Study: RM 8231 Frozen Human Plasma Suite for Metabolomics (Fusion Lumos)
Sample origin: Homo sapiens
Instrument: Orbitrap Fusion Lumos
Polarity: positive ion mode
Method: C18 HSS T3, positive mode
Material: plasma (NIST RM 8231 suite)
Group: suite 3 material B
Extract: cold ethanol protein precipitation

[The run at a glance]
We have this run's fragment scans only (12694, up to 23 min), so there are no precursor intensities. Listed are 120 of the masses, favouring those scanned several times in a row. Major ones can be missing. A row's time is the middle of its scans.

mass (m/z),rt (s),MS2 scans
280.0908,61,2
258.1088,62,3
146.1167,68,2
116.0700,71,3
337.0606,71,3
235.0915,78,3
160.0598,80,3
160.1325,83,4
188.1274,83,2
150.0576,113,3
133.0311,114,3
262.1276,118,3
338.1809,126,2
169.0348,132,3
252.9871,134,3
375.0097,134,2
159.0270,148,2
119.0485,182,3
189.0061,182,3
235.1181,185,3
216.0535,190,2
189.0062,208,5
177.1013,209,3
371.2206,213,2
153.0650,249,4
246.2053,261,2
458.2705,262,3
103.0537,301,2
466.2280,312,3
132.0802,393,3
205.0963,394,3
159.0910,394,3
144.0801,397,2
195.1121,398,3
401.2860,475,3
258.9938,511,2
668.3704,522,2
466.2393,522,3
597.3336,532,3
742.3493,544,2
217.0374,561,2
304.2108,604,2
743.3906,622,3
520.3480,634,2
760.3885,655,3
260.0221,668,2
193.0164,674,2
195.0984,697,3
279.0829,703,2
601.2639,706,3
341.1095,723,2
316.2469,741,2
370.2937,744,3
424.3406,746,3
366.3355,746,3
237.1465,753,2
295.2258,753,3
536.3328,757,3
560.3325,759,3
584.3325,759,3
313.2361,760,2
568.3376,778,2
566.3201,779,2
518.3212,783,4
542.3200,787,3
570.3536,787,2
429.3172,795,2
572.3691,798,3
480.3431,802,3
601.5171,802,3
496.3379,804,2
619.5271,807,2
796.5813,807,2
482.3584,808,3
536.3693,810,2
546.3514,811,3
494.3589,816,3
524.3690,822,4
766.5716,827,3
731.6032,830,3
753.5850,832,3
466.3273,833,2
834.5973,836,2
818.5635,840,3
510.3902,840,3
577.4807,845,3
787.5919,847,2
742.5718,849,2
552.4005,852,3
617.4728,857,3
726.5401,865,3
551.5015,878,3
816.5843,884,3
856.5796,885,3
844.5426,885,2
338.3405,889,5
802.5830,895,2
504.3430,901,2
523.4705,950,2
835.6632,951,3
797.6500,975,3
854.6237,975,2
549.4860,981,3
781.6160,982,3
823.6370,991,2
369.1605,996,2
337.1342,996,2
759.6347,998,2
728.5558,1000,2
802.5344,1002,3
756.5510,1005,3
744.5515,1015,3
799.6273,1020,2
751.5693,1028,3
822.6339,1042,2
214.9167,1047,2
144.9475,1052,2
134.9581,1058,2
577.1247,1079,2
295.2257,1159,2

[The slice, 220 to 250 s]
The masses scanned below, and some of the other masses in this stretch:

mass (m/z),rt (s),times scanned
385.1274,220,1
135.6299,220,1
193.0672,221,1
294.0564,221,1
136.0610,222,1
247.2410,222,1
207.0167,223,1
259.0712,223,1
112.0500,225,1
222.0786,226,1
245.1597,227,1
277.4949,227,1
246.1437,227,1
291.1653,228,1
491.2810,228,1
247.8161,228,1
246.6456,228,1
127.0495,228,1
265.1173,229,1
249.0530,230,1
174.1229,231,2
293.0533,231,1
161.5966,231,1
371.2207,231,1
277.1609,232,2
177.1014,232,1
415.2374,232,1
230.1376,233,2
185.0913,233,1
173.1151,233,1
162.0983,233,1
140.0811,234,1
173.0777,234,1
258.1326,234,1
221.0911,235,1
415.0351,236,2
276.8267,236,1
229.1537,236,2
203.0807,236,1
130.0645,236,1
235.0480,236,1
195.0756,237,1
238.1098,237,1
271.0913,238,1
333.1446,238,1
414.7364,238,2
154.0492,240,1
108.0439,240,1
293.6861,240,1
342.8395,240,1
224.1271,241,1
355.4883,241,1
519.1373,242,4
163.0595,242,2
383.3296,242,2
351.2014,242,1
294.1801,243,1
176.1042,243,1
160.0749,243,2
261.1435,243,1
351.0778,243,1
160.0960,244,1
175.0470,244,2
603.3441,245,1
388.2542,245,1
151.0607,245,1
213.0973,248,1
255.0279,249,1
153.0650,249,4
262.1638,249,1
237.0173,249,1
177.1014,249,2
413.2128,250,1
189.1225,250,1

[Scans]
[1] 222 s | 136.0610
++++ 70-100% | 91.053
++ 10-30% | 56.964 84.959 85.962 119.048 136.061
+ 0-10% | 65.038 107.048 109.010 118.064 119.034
Composition C5H6N5+; not identified further. Much of the strong signal is not assigned to this ion.

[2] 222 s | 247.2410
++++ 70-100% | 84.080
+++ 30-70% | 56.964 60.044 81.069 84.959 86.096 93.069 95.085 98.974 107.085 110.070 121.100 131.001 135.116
Fragments with one fitting formula: 135.116 C10H15+, 121.100 C9H13+, 95.085 C7H11+, 93.069 C7H9+, 81.069 C6H9+. No formula scored well. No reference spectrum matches.

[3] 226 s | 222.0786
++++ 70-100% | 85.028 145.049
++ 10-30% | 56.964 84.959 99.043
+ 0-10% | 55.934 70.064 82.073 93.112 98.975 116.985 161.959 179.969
Composition C8H16NO4S+; not identified further. This scan alone may not settle the call.

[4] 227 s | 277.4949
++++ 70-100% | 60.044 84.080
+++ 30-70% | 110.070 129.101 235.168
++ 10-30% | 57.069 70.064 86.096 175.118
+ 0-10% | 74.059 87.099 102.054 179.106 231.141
Fragments with one fitting formula: 74.059 C3H8NO+, 70.064 C4H8N+, 60.044 C2H6NO+, 57.069 C4H9+. No formula scored well. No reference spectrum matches.

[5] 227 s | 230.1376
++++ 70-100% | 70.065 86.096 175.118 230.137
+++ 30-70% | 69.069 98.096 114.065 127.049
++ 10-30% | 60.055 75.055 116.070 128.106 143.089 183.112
Neutral losses: C5H8O4 to 98.096. Assigned ions: 98.096 C6H12N+, 86.096 C5H12N+, 70.065 C4H8N+, 69.069 C5H9+. Ion C11H20NO4+, likely [M+H]+ of C11H19NO4; structure open.

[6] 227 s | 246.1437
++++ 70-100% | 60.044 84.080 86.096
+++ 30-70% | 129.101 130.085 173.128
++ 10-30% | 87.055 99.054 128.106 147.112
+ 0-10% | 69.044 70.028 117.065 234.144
Fragments: 86.096 C5H12N+, 84.080 C5H10N+. Ion C10H20N3O4+, likely [M+H]+ of C10H19N3O4; structure open.

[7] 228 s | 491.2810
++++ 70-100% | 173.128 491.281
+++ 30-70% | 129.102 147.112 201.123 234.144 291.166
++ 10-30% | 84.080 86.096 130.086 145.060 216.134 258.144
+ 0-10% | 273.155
Appears at about the same time as scan 6, and together they fit one molecule, C10H19N3O4, as [M+H]+ there and [2M+H]+ here. From this scan alone: Fragments with one fitting formula: 147.112 C6H15N2O2+, 130.086 C6H12NO2+, 129.102 C6H13N2O+, 86.096 C5H12N+, 84.080 C5H10N+. Commonly read as 86.096 (leucine or isoleucine immonium), 84.080 (lysine or pipecolate immonium), though other structures fit. No formula scored well. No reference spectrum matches.

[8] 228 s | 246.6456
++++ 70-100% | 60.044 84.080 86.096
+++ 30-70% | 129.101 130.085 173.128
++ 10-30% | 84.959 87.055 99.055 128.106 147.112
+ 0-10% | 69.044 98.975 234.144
No formula scored well. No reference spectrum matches.

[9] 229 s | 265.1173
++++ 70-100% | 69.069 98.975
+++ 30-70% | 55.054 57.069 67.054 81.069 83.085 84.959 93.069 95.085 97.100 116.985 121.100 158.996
Tentative composition C13H17N2O4+. This spectrum alone may not be enough to confirm it.

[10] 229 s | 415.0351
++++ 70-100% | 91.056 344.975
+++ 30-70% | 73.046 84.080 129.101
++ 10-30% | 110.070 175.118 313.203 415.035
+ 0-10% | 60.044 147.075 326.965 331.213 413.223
Fragments with one fitting formula: 147.075 C5H11N2O3+, 129.101 C6H13N2O+, 110.070 C5H8N3+, 84.080 C5H10N+, 60.044 C2H6NO+. Commonly read as 84.080 (lysine or pipecolate immonium), though other structures fit. No formula scored well. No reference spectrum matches.

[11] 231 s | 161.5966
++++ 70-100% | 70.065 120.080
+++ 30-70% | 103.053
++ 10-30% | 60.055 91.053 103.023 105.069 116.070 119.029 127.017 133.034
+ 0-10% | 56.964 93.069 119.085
No formula scored well. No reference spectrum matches.

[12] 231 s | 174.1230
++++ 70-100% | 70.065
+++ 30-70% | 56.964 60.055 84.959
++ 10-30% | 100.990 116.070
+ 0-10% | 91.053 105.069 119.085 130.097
Fragments: 130.097 C5H12N3O+, 116.070 C5H10NO2+, 70.065 C4H8N+. Ion C7H16N3O2+, likely [M+H]+ of C7H15N3O2; structure open.

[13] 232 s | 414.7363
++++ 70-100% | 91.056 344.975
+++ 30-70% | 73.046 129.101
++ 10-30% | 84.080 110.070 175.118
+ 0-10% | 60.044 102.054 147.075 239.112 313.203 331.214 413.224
Fragments with one fitting formula: 147.075 C5H11N2O3+, 129.101 C6H13N2O+, 110.070 C5H8N3+, 84.080 C5H10N+, 60.044 C2H6NO+. Commonly read as 84.080 (lysine or pipecolate immonium), though other structures fit. No formula scored well. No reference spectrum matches.

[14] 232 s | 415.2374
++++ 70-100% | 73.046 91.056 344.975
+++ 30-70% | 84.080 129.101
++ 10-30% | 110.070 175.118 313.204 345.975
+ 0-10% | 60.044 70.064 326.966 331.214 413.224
Fragments with one fitting formula: 129.101 C6H13N2O+, 110.070 C5H8N3+, 84.080 C5H10N+, 70.064 C4H8N+, 60.044 C2H6NO+. Commonly read as 84.080 (lysine or pipecolate immonium), though other structures fit. No formula scored well. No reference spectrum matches.

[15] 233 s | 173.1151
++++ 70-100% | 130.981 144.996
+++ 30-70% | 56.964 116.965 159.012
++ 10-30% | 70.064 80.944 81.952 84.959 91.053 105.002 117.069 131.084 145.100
No formula scored well. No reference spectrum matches.

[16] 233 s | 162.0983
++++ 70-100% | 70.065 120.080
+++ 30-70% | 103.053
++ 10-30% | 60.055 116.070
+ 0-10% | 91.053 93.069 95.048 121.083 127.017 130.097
Fragments with one fitting formula: 116.070 C5H10NO2+, 93.069 C7H9+, 70.065 C4H8N+. Commonly read as 70.065 (proline immonium), though other structures fit. No formula scored well. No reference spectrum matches.

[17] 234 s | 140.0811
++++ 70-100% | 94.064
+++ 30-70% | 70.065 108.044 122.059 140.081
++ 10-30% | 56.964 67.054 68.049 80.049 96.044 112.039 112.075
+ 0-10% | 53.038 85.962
Fragments: 96.044 C5H6NO+, 80.049 C5H6N+, 70.065 C4H8N+, 68.049 C4H6N+, 67.054 C5H7+, 53.038 C4H5+. Composition C6H10N3O+; not identified further.

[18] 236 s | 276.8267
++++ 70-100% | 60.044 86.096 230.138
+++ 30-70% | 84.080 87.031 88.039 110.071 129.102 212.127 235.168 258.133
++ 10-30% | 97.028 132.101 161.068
Fragments with one fitting formula: 60.044 C2H6NO+. No formula scored well. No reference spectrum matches.

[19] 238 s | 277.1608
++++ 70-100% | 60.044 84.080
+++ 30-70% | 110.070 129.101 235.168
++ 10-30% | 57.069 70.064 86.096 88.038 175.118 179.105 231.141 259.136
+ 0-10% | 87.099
Fragments with one fitting formula: 129.101 C6H13N2O+, 110.070 C5H8N3+, 86.096 C5H12N+, 84.080 C5H10N+, 60.044 C2H6NO+. Commonly read as 110.070 (histidine immonium), 86.096 (leucine or isoleucine immonium), 84.080 (lysine or pipecolate immonium), though other structures fit. No formula scored well. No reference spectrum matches.

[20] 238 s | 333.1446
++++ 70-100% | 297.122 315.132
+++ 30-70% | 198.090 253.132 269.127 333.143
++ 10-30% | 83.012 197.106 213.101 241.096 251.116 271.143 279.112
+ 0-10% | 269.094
Neutral losses: H2O to 315.132, 2 H2O to 297.122, 3 H2O to 279.112, CH2O2 + H2O to 269.127. Fragments: 315.132 C17H19N2O4+, 297.122 C17H17N2O3+, 271.143 C16H19N2O2+, 269.127 C16H17N2O2+, 253.132 C16H17N2O+, 198.090 C13H12NO+. Ion C17H21N2O5+, likely [M+H]+ of C17H20N2O5; structure open.

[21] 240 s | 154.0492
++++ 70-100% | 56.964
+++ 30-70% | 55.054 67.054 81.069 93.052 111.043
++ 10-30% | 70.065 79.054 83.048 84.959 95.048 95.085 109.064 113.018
Neutral losses: HNCO to 111.043. Peaks explained: 67.054 C5H7+, 55.054 C4H7+. Tentative composition C7H8NO3+. Much of the strong signal is not assigned to this ion.

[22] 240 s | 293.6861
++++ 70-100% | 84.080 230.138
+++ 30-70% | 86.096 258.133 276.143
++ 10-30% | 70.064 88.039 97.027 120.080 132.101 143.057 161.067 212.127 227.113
Fragments with one fitting formula: 88.039 C3H6NO2+, 86.096 C5H12N+, 84.080 C5H10N+, 70.064 C4H8N+. Commonly read as 86.096 (leucine or isoleucine immonium), 84.080 (lysine or pipecolate immonium), 70.064 (proline immonium), though other structures fit. No formula scored well. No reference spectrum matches.

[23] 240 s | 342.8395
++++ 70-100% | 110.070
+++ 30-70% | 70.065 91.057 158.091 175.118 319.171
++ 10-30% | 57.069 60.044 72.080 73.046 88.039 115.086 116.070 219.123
Fragments with one fitting formula: 110.070 C5H8N3+, 88.039 C3H6NO2+, 70.065 C4H8N+, 60.044 C2H6NO+, 57.069 C4H9+. Commonly read as 110.070 (histidine immonium), 70.065 (proline immonium), though other structures fit. No formula scored well. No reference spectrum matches.

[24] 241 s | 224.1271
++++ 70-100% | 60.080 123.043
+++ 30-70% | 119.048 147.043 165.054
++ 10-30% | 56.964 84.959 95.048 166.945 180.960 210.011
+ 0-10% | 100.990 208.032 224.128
Neutral losses: C3H9N to 165.054. Assigned product ions: 165.054 C9H9O3+, 123.043 C7H7O2+, 60.080 C3H10N+. Likely tyrosine betaine, C[N+](C)(C)C(Cc1ccc(O)cc1)C(=O)O (C12H18NO3, [M]+). Likely class: Carboxylic acids and derivatives.
Structure candidates for C12H18NO3 [M]+, most likely first: tyrosine betaine, C[N+](C)(C)C(Cc1ccc(O)cc1)C(=O)O 0.73; not listed 0.27

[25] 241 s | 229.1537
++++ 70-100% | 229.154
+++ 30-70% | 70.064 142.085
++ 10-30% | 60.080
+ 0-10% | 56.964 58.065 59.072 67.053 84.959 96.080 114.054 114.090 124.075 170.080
Peaks explained: 142.085 C7H12NO2+, 124.075 C7H10NO+, 114.054 C5H8NO2+, 70.064 C4H8N+, 60.080 C3H10N+, 58.065 C3H8N+. [M]+ of C11H21N2O3; best candidate, uncertain: Tmap, CC(C(=O)N1CCCC1C(=O)[O-])[N+](C)(C)C. Likely class: Carboxylic acids and derivatives.
Structure candidates for C11H20N2O3 [M]+, most likely first: Tmap, CC(C(=O)N1CCCC1C(=O)[O-])[N+](C)(C)C 0.69; not listed 0.31

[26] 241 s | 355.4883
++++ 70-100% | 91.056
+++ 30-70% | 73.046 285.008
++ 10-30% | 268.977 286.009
Reads as siloxane background ion.

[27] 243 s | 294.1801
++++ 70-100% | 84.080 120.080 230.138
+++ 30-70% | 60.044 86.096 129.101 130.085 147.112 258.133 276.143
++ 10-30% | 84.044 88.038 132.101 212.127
Assigned ions: 147.112 C6H15N2O2+, 129.101 C6H13N2O+, 120.080 C8H10N+, 86.096 C5H12N+, 84.080 C5H10N+, 60.044 C2H6NO+. Tentative composition C15H24N3O3+.
Structure candidates for C15H23N3O3 [M+H]+, most likely first: phenylalanyllysine, NCCCCC(NC(=O)C(N)Cc1ccccc1)C(=O)O 0.21; Lysylphenylalanine, NCCCCC(N)C(=O)NC(Cc1ccccc1)C(=O)O 0.18; not listed 0.61

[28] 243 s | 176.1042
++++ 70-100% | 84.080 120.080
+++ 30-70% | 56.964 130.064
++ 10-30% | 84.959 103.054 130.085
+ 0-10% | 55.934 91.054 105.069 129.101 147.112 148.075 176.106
Assigned product ions: 148.075 C9H10NO+, 130.064 C9H8N+, 120.080 C8H10N+, 103.054 C8H7+, 91.054 C7H7+, 84.080 C5H10N+. Ion C11H14NO+, likely [M+H]+ of C11H13NO; structure open.

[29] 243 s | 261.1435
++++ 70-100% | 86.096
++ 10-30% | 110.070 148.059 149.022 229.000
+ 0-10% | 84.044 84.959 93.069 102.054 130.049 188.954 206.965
Assigned ions: 148.059 C5H10NO4+, 86.096 C5H12N+. Likely Leu-Glu, CC(C)CC(N)C(=O)NC(CCC(=O)O)C(=O)O or a close isomer (C11H20N2O5, [M+H]+). Likely class: Carboxylic acids and derivatives.

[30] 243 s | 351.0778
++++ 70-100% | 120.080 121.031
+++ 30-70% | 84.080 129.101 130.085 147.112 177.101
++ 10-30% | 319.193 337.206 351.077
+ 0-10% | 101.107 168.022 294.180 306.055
Formula candidates: C11H19N4O5S2+, score 0.57; C19H15N2O3S+, score 0.17. Top candidate: [M+H]+ of C11H18N4O5S2. If C11H19N4O5S2+: assigned product ions: 177.101 C10H13N2O+, 147.112 C6H15N2O2+, 121.031 C4H9O2S+, 120.080 C8H10N+. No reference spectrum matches.

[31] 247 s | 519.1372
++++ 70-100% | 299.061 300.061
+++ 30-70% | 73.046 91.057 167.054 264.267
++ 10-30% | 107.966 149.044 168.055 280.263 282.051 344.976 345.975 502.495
No formula scored well. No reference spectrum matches.

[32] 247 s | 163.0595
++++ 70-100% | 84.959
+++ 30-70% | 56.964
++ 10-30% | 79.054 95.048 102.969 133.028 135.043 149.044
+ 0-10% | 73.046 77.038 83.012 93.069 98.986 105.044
Fragment formulas: 149.044 C5H9O5+, 83.012 C4H3O2+. Tentative composition C6H11O5+. Much of the strong signal is not assigned to this ion.

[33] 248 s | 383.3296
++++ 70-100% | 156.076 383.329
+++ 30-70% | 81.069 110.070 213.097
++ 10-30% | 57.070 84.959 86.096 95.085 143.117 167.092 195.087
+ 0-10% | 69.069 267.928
Fragments with one fitting formula: 156.076 C6H10N3O2+, 143.117 C7H15N2O+, 110.070 C5H8N3+, 86.096 C5H12N+, 81.069 C6H9+. Commonly read as 110.070 (histidine immonium), 86.096 (leucine or isoleucine immonium), though other structures fit. No formula scored well. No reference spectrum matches.

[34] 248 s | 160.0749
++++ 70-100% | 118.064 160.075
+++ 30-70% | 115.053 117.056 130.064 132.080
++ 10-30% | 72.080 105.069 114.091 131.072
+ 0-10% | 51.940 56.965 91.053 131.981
Neutral losses: CO to 132.080, CH2O to 130.064, C2H2O to 118.064, CH3NO to 115.053. Fragments: 132.080 C9H10N+, 118.064 C8H8N+. Likely Indole-3-acetaldehyde, O=CCc1c[nH]c2ccccc12 or a close isomer (C10H9NO, [M+H]+). Likely class: Indoles and derivatives.
Structure candidates for C10H9NO [M+H]+, most likely first: Indole-3-acetaldehyde, O=CCc1c[nH]c2ccccc12 0.39; not listed 0.61

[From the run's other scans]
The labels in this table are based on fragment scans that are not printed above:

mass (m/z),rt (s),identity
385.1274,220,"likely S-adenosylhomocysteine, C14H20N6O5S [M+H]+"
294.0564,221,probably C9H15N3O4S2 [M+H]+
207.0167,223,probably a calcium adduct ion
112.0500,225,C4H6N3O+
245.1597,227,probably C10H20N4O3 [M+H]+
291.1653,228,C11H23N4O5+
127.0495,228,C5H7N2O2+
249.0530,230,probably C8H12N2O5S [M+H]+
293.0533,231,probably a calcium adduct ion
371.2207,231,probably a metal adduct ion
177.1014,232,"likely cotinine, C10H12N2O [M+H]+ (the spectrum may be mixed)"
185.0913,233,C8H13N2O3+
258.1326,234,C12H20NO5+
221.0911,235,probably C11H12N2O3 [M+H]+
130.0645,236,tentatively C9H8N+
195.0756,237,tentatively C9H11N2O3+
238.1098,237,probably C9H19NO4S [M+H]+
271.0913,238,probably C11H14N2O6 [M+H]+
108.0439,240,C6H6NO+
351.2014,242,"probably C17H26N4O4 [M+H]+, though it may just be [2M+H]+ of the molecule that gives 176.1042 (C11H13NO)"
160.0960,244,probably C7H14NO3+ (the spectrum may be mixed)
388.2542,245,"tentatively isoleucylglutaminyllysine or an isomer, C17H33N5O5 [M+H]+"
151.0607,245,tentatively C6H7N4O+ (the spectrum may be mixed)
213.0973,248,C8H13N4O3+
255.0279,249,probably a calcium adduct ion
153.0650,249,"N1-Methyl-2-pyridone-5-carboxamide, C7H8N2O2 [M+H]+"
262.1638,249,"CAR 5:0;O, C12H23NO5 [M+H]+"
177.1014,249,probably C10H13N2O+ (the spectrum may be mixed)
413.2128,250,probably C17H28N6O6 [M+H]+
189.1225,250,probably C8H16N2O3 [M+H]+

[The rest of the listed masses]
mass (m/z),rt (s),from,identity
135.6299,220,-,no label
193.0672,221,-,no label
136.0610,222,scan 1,probably C5H6N5+ (the spectrum may be mixed)
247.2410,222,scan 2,no label
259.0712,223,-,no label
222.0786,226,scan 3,probably C8H16NO4S+
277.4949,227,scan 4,no label
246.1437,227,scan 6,probably C10H19N3O4 [M+H]+
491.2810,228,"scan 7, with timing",probably [2M+H]+ of the molecule that gives 246.1437 (C10H19N3O4)
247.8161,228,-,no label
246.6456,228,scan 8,no label
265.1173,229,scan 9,tentatively C13H17N2O4+
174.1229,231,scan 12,probably C7H15N3O2 [M+H]+
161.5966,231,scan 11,no label
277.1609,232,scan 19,no label
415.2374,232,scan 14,no label
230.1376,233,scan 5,probably C11H19NO4 [M+H]+
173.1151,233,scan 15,no label
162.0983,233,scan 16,no label
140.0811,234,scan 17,probably C6H10N3O+
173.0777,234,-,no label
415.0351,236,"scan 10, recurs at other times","no label (perhaps background, or a peak's tail)"
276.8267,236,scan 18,no label
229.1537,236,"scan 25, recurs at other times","tentatively Tmap, C11H21N2O3 [M]+ (perhaps background, or a peak's tail)"
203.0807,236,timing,probably [M+H-H2O]+ of the molecule that gives 221.0911 (C11H12N2O3)
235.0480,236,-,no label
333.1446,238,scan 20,probably C17H20N2O5 [M+H]+
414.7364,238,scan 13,no label
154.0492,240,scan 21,tentatively C7H8NO3+ (the spectrum may be mixed)
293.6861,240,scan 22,no label
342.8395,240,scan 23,no label
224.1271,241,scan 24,"likely tyrosine betaine, C12H18NO3 [M]+"
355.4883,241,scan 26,probably a siloxane background ion
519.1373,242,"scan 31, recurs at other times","no label (perhaps background, or a peak's tail)"
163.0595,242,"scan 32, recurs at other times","tentatively C6H11O5+ (the spectrum may be mixed) (perhaps background, or a peak's tail)"
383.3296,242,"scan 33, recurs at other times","no label (perhaps background, or a peak's tail)"
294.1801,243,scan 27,tentatively C15H24N3O3+
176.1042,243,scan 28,probably C11H13NO [M+H]+
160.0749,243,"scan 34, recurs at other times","likely Indole-3-acetaldehyde or an isomer, C10H9NO [M+H]+ (perhaps background, or a peak's tail)"
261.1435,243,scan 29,"likely Leu-Glu or an isomer, C11H20N2O5 [M+H]+"
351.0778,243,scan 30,no label
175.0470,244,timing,probably [M+Na]+ of the molecule that gives 153.0650 (N1-Methyl-2-pyridone-5-carboxamide)
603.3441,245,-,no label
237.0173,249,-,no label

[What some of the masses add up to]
- At 227 s, 2 masses probably come from one molecule, C10H19N3O4: 246.1437 [M+H]+ and 491.2810 [2M+H]+.
- At 235 s, 2 masses probably come from one molecule, C11H12N2O3: 221.0911 [M+H]+ and 203.0807 [M+H-H2O]+.
- At 249 s, 2 masses probably come from one molecule, N1-Methyl-2-pyridone-5-carboxamide (C7H8N2O2): 153.0650 [M+H]+ and 175.0470 [M+Na]+.